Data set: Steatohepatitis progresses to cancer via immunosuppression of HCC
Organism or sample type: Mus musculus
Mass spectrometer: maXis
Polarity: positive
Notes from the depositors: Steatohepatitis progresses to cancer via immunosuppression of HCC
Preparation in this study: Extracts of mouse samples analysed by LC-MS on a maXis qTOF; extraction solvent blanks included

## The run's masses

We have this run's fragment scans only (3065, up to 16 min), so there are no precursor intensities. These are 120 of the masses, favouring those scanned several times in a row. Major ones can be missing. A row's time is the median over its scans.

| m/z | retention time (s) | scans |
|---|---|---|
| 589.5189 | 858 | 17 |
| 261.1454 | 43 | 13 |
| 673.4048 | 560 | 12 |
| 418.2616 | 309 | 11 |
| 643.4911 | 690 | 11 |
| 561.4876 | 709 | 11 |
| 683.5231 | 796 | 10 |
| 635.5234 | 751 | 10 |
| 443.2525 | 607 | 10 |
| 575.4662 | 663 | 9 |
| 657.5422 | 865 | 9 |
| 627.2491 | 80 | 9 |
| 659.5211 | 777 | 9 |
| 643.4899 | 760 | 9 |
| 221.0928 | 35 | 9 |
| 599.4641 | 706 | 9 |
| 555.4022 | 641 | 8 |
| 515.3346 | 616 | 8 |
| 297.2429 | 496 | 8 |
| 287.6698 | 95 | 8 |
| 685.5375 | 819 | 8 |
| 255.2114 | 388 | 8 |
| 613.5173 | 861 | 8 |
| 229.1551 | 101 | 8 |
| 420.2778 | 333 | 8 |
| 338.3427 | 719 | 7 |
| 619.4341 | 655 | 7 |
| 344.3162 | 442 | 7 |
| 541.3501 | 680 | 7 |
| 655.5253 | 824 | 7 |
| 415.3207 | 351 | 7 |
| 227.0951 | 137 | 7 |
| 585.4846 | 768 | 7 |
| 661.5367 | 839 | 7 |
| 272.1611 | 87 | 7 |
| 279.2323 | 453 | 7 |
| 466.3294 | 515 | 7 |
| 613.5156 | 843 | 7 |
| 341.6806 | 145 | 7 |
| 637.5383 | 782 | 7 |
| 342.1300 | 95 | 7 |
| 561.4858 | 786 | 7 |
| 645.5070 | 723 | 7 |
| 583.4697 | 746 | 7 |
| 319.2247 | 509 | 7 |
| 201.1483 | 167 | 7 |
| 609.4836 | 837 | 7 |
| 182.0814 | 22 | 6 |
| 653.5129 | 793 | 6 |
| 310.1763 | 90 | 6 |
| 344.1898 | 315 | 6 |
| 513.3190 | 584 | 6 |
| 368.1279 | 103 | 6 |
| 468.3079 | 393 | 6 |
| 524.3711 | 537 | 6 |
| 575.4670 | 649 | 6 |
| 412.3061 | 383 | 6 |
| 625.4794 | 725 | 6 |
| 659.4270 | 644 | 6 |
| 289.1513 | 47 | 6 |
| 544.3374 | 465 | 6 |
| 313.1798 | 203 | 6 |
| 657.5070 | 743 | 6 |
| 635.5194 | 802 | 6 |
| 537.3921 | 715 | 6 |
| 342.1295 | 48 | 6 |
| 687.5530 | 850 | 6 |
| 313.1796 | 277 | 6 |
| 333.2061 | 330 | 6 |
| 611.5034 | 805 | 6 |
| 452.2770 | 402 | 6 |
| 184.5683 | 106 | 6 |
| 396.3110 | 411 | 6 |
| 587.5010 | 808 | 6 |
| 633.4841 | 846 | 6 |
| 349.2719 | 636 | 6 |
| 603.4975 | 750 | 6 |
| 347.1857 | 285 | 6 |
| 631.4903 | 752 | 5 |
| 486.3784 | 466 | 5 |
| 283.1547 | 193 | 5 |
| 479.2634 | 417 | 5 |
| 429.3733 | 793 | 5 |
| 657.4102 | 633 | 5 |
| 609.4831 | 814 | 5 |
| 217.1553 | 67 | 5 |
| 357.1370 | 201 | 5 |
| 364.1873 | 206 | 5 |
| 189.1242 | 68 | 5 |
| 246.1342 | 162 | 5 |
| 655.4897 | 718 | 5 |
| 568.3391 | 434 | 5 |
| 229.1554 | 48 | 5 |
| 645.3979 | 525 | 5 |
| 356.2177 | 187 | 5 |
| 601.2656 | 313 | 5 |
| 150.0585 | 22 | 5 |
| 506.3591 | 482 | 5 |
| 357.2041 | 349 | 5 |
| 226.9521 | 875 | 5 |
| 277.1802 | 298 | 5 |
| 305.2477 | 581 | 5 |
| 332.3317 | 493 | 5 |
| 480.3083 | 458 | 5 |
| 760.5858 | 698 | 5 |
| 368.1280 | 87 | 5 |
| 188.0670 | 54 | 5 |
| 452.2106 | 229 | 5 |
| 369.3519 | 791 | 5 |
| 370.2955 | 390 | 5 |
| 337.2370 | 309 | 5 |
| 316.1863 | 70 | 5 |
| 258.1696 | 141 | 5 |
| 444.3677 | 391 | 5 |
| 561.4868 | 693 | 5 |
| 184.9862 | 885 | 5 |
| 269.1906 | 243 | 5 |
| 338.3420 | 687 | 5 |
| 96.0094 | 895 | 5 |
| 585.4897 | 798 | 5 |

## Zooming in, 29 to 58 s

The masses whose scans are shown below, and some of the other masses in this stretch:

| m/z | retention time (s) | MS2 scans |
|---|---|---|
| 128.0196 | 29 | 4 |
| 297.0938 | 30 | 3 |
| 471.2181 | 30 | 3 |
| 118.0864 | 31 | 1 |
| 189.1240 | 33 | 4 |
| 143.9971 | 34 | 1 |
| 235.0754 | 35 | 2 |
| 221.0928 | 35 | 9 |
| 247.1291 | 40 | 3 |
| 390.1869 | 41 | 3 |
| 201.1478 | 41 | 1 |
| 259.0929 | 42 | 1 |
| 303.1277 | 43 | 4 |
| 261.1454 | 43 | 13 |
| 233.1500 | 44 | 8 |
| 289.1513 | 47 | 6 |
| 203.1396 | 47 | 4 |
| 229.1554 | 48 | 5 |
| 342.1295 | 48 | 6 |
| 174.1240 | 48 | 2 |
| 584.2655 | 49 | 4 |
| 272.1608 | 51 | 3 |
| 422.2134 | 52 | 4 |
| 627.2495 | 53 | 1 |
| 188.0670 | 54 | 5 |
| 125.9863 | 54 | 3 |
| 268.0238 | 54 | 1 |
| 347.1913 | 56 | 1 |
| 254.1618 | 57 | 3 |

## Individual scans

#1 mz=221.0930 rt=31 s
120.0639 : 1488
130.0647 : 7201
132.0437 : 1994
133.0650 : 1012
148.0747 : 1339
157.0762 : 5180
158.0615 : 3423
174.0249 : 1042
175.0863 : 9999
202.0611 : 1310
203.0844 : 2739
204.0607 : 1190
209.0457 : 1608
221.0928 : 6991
C11H13N2O3+; most likely C11H12N2O3 as [M+H]+. No structure assigned. A better scan would help confirm this. Confidence 0.90.
Structure candidates for C11H12N2O3 [M+H]+, most likely first: Oxindolylalanine, NC(CC1C(=O)Nc2ccccc21)C(=O)O: 34% | 2-amino-3-(3-hydroxyindol-3-yl)propanoic acid, NC(CC1(O)C=Nc2ccccc21)C(=O)O: 5% | O=CC1CC2(O)c3ccccc3NC2(O)N1: 3% | none of these: 58%
Annotated peaks: 130.0647 = C9H8N+ | 132.0437 = C8H6NO+ | 133.0650 = C9H9O+ | 157.0762 = C10H9N2+ | 175.0863 = C10H11N2O+ | 221.0928 = C11H13N2O3+ precursor

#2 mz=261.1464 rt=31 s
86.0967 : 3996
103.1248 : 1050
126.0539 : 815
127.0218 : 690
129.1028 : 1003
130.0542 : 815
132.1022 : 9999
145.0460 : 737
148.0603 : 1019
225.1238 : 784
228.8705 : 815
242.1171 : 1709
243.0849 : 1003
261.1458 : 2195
Fragments with one fitting formula: 132.1022 C6H14NO2+, 129.1028 C6H13N2O+, 86.0967 C5H12N+. Often a marker: 86.0967 (leucine or isoleucine immonium); isomers are possible.

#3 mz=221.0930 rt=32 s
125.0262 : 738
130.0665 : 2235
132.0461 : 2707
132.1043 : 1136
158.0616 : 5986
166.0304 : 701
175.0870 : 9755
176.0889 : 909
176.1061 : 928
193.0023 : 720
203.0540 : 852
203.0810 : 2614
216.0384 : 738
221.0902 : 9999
Precursor loses CH2O2 to 175.0870.

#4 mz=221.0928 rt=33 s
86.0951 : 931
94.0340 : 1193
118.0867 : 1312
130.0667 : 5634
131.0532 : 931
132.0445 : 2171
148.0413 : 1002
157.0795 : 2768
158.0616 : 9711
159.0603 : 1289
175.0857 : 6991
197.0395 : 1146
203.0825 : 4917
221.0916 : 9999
Ion formula C11H13N2O3+; adduct and structure open. A better scan would help confirm this.

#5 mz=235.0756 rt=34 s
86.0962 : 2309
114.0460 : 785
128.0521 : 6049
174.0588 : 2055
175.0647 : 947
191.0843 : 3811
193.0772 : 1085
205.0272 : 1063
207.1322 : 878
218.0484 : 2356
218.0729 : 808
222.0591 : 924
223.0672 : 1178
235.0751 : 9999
Precursor loses NH3 to 218.0484. Fragments with one fitting formula: 86.0962 C5H12N+. Often a marker: 86.0962 (leucine or isoleucine immonium); isomers are possible. Candidate ion formulas, none certain: C8H15N2O4S+ 0.44.

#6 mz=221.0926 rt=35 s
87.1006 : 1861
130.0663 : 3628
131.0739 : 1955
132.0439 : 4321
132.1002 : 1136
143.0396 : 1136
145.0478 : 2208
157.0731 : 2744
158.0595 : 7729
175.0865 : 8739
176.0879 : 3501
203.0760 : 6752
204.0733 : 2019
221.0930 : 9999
C11H13N2O3+; most likely C11H12N2O3 as [M+H]+. No structure assigned.

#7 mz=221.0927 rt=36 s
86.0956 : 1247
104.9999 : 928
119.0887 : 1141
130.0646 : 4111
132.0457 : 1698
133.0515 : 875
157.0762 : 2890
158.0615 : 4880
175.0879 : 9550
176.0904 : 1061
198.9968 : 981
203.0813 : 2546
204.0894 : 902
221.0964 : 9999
Precursor loses H2O to 203.0813, CH2O2 to 175.0879, CH2O2 + H2O to 157.0762. Fragments with one fitting formula: 157.0762 C10H9N2+, 130.0646 C9H8N+, 86.0956 C5H12N+. Often a marker: 130.0646 (indole methylene); isomers are possible.

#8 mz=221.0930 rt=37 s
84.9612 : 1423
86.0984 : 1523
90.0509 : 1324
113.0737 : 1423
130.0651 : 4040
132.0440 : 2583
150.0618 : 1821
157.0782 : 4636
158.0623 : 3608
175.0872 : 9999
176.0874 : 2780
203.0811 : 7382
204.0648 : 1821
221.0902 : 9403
Precursor loses CH2O2 to 175.0872, CH2O2 + H2O to 157.0782. Fragments with one fitting formula: 130.0651 C9H8N+. Often a marker: 130.0651 (indole methylene); isomers are possible.

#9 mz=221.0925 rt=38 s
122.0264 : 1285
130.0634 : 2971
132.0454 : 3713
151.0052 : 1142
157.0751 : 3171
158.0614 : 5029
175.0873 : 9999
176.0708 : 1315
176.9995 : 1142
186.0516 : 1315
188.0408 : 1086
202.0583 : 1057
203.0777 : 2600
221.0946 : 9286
Precursor loses CH3NO to 176.0708, CH2O2 to 175.0873.

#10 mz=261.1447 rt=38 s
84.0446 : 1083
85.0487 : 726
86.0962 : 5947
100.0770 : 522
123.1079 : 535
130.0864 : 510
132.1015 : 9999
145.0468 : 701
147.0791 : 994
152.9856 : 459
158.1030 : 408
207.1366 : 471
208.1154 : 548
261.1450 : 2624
C11H21N2O5+; most likely C11H20N2O5 as [M+H]+. No structure assigned. Confidence 0.91.
Structure candidates for C11H20N2O5 [M+H]+, most likely first: gamma-Glutamylleucine, CC(C)CC(NC(=O)CCC(N)C(=O)O)C(=O)O: 10% | gamma-Glu-Ile, CCC(C)C(NC(=O)CCC(N)C(=O)O)C(=O)O: 9% | none of these: 81%
Annotated peaks: 84.0446 = C4H6NO+ | 86.0962 = C5H12N+ | 130.0864 = C6H12NO2+ | 132.1015 = C6H14NO2+ | 261.1450 = C11H21N2O5+ precursor

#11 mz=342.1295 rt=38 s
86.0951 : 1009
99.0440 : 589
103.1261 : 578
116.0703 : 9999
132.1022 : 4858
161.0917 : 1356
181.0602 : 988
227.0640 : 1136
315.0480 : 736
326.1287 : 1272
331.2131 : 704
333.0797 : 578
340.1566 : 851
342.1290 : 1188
Best ion formula, uncertain: C14H20N3O7+. Confidence 0.60.
Annotated peaks: 99.0440 = C5H7O2+ | 116.0703 = C5H10NO2+ | 132.1022 = C6H14NO2+ | 161.0917 = C6H13N2O3+ | 181.0602 = C8H9N2O3+ | 342.1290 = C14H20N3O7+ precursor

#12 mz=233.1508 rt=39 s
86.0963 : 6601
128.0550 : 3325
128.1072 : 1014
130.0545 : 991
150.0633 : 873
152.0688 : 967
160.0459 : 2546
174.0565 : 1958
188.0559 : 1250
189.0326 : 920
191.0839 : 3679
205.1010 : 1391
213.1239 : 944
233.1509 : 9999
Best ion formula, uncertain: C10H21N2O4+. A better scan would help confirm this.

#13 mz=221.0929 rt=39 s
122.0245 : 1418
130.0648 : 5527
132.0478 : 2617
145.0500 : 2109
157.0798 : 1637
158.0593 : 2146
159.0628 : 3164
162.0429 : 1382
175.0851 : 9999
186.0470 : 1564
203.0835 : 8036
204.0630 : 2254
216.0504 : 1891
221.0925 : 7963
Ion formula C11H13N2O3+; adduct and structure open. A better scan would help confirm this.

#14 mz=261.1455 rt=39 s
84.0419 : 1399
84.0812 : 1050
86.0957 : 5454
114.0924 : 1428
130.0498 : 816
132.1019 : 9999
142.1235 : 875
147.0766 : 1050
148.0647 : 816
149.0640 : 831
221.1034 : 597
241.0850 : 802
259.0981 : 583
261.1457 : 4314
C11H21N2O5+; most likely C11H20N2O5 as [M+H]+. No structure assigned. Confidence 0.88.
Structure candidates for C11H20N2O5 [M+H]+, most likely first: gamma-Glutamylleucine, CC(C)CC(NC(=O)CCC(N)C(=O)O)C(=O)O: 13% | gamma-Glu-Ile, CCC(C)C(NC(=O)CCC(N)C(=O)O)C(=O)O: 7% | none of these: 80%
Annotated peaks: 84.0812 = C5H10N+ | 86.0957 = C5H12N+ | 130.0498 = C5H8NO3+ | 132.1019 = C6H14NO2+ | 142.1235 = C8H16NO+ | 147.0766 = C5H11N2O3+ | 261.1457 = C11H21N2O5+ precursor

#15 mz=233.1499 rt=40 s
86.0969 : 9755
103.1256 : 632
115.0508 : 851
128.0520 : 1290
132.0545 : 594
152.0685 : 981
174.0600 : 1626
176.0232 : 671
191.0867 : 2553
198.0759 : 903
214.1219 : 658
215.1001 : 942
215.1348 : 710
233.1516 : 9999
Fragments with one fitting formula: 86.0969 C5H12N+. Often a marker: 86.0969 (leucine or isoleucine immonium); isomers are possible. Candidate ion formulas, none certain: C10H21N2O4+ 0.10.

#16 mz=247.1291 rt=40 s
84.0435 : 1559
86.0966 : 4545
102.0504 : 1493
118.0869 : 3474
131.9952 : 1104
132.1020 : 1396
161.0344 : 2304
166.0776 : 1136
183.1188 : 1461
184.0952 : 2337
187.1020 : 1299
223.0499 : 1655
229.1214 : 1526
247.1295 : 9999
Best ion formula, uncertain: C10H19N2O5+.

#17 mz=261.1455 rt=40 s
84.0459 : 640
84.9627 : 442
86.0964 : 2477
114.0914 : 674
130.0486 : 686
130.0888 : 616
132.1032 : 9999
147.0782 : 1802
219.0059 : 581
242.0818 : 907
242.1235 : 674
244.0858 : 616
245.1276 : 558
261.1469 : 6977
Precursor loses C5H7NO3 to 132.1032. Fragments with one fitting formula: 86.0964 C5H12N+. Often a marker: 86.0964 (leucine or isoleucine immonium); isomers are possible.

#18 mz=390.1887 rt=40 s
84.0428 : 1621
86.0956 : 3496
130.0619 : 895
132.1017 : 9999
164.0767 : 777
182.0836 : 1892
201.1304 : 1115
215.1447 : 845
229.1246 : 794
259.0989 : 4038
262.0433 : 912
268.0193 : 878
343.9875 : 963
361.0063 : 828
C16H28N3O8+; most likely C16H27N3O8 as [M+H]+. No structure assigned. A better scan would help confirm this. Confidence 0.71.
Annotated peaks: 86.0956 = C5H12N+ | 130.0619 = C4H8N3O2+ | 132.1017 = C6H14NO2+ | 182.0836 = C12H10N2+•

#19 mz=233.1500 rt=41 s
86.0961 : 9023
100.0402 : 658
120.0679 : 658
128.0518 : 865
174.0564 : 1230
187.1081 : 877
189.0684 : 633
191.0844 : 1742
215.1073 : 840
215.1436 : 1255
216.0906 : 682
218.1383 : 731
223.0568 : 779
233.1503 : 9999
C10H21N2O4+; most likely C10H20N2O4 as [M+H]+. No structure assigned. Confidence 0.72.
Annotated peaks: 86.0961 = C5H12N+ | 100.0402 = C4H6NO2+ | 187.1081 = C8H15N2O3+ | 233.1503 = C10H21N2O4+ precursor

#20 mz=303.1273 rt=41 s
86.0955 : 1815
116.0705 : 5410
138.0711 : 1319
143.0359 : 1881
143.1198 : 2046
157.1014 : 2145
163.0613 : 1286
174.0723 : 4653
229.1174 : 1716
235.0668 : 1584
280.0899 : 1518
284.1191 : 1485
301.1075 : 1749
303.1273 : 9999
Fragments with one fitting formula: 157.1014 C12H13+, 116.0705 C5H10NO2+, 86.0955 C5H12N+. Often a marker: 86.0955 (leucine or isoleucine immonium); isomers are possible.

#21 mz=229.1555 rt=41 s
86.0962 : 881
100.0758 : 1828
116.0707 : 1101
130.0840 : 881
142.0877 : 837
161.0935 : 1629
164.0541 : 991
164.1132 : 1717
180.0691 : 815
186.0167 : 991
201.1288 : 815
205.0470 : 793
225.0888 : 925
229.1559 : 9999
Best ion formula, uncertain: C11H21N2O3+. This spectrum alone may not be enough to confirm it.

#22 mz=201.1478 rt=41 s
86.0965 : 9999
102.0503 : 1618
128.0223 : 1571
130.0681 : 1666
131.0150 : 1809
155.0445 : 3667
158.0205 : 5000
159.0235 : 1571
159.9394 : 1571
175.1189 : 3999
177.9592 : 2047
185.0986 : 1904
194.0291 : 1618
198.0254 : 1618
No confident match or formula.

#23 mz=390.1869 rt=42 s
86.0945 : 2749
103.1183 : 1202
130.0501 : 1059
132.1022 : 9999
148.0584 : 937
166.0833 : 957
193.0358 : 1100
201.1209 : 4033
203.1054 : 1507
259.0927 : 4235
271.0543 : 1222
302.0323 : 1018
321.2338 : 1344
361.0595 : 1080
Best ion formula, uncertain: C16H28N3O8+. Confidence 0.67.
Structure candidates for C16H27N3O8 [M+H]+, most likely first: Glu-Glu-Ile, CCC(C)C(NC(=O)C(CCC(=O)O)NC(=O)C(N)CCC(=O)O)C(=O)O: 20% | none of these: 80%
Annotated peaks: 130.0501 = C5H8NO3+ | 132.1022 = C6H14NO2+ | 203.1054 = C11H13N3O+• | 259.0927 = C10H15N2O6+

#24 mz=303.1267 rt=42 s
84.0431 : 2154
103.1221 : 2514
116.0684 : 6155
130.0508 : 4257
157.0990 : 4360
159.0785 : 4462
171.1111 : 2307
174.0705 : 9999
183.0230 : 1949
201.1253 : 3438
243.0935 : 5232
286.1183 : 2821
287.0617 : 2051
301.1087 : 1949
Fragments with one fitting formula: 130.0508 C5H8NO3+, 103.1221 C5H15N2+.

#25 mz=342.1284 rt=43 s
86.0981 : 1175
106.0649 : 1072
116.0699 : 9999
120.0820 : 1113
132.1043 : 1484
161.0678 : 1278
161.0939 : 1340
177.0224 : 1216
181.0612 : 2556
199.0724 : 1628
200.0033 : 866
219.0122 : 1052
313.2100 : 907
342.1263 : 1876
Best ion formula, uncertain: C14H20N3O7+. A better scan would help confirm this. Confidence 0.58.
Annotated peaks: 106.0649 = C7H8N+ | 116.0699 = C5H10NO2+ | 161.0939 = C9H11N3+• | 181.0612 = C8H9N2O3+ | 199.0724 = C8H11N2O4+ | 219.0122 = C5H5N3O7+• | 342.1263 = C14H20N3O7+ precursor

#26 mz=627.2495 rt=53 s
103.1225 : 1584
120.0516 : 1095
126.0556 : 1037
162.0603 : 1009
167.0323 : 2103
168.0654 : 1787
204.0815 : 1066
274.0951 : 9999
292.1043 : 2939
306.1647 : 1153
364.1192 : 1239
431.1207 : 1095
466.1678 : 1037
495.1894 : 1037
Fragments with one fitting formula: 126.0556 C6H8NO2+, 103.1225 C5H15N2+.

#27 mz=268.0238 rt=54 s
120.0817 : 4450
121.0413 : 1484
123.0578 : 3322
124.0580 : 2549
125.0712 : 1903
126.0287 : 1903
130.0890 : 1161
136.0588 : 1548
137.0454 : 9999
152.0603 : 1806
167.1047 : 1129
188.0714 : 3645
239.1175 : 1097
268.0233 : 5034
Unknown.

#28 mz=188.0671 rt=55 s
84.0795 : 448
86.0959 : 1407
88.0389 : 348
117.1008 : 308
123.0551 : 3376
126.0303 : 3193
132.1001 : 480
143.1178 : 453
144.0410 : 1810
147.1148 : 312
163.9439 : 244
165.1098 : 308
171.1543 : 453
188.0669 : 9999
Ion formula C6H10N3O4+; adduct and structure open.

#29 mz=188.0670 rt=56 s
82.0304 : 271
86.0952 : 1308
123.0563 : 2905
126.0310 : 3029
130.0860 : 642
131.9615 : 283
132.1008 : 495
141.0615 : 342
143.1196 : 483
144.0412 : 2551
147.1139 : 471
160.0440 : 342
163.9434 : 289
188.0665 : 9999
Ion formula C6H10N3O4+; adduct and structure open.

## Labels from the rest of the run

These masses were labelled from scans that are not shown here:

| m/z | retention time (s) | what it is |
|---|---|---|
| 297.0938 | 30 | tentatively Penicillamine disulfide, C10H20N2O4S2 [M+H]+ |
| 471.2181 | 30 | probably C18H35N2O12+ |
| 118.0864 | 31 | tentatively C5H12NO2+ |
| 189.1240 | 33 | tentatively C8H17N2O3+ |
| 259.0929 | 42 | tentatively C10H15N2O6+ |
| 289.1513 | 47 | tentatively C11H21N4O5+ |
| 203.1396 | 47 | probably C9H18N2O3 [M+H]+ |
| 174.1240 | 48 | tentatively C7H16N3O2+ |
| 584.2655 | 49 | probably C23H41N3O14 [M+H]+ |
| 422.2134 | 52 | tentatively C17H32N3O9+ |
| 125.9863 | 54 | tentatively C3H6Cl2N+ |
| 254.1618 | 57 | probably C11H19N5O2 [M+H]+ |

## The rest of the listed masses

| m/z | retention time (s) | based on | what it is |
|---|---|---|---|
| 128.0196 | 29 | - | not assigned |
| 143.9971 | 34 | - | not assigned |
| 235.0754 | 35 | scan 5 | not assigned |
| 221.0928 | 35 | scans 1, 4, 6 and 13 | probably C11H12N2O3 [M+H]+ |
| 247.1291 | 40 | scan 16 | tentatively C10H19N2O5+ |
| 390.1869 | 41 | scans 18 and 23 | probably C16H27N3O8 [M+H]+ |
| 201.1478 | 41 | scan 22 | not assigned |
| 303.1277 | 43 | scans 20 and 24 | not assigned |
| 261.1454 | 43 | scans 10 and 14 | probably C11H20N2O5 [M+H]+ |
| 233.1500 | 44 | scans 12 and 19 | probably C10H20N2O4 [M+H]+ |
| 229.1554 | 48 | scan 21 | tentatively C11H21N2O3+ |
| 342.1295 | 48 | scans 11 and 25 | tentatively C14H20N3O7+ |
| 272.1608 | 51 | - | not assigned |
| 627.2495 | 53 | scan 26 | not assigned |
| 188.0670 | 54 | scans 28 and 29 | probably C6H10N3O4+ |
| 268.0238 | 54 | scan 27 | not assigned |
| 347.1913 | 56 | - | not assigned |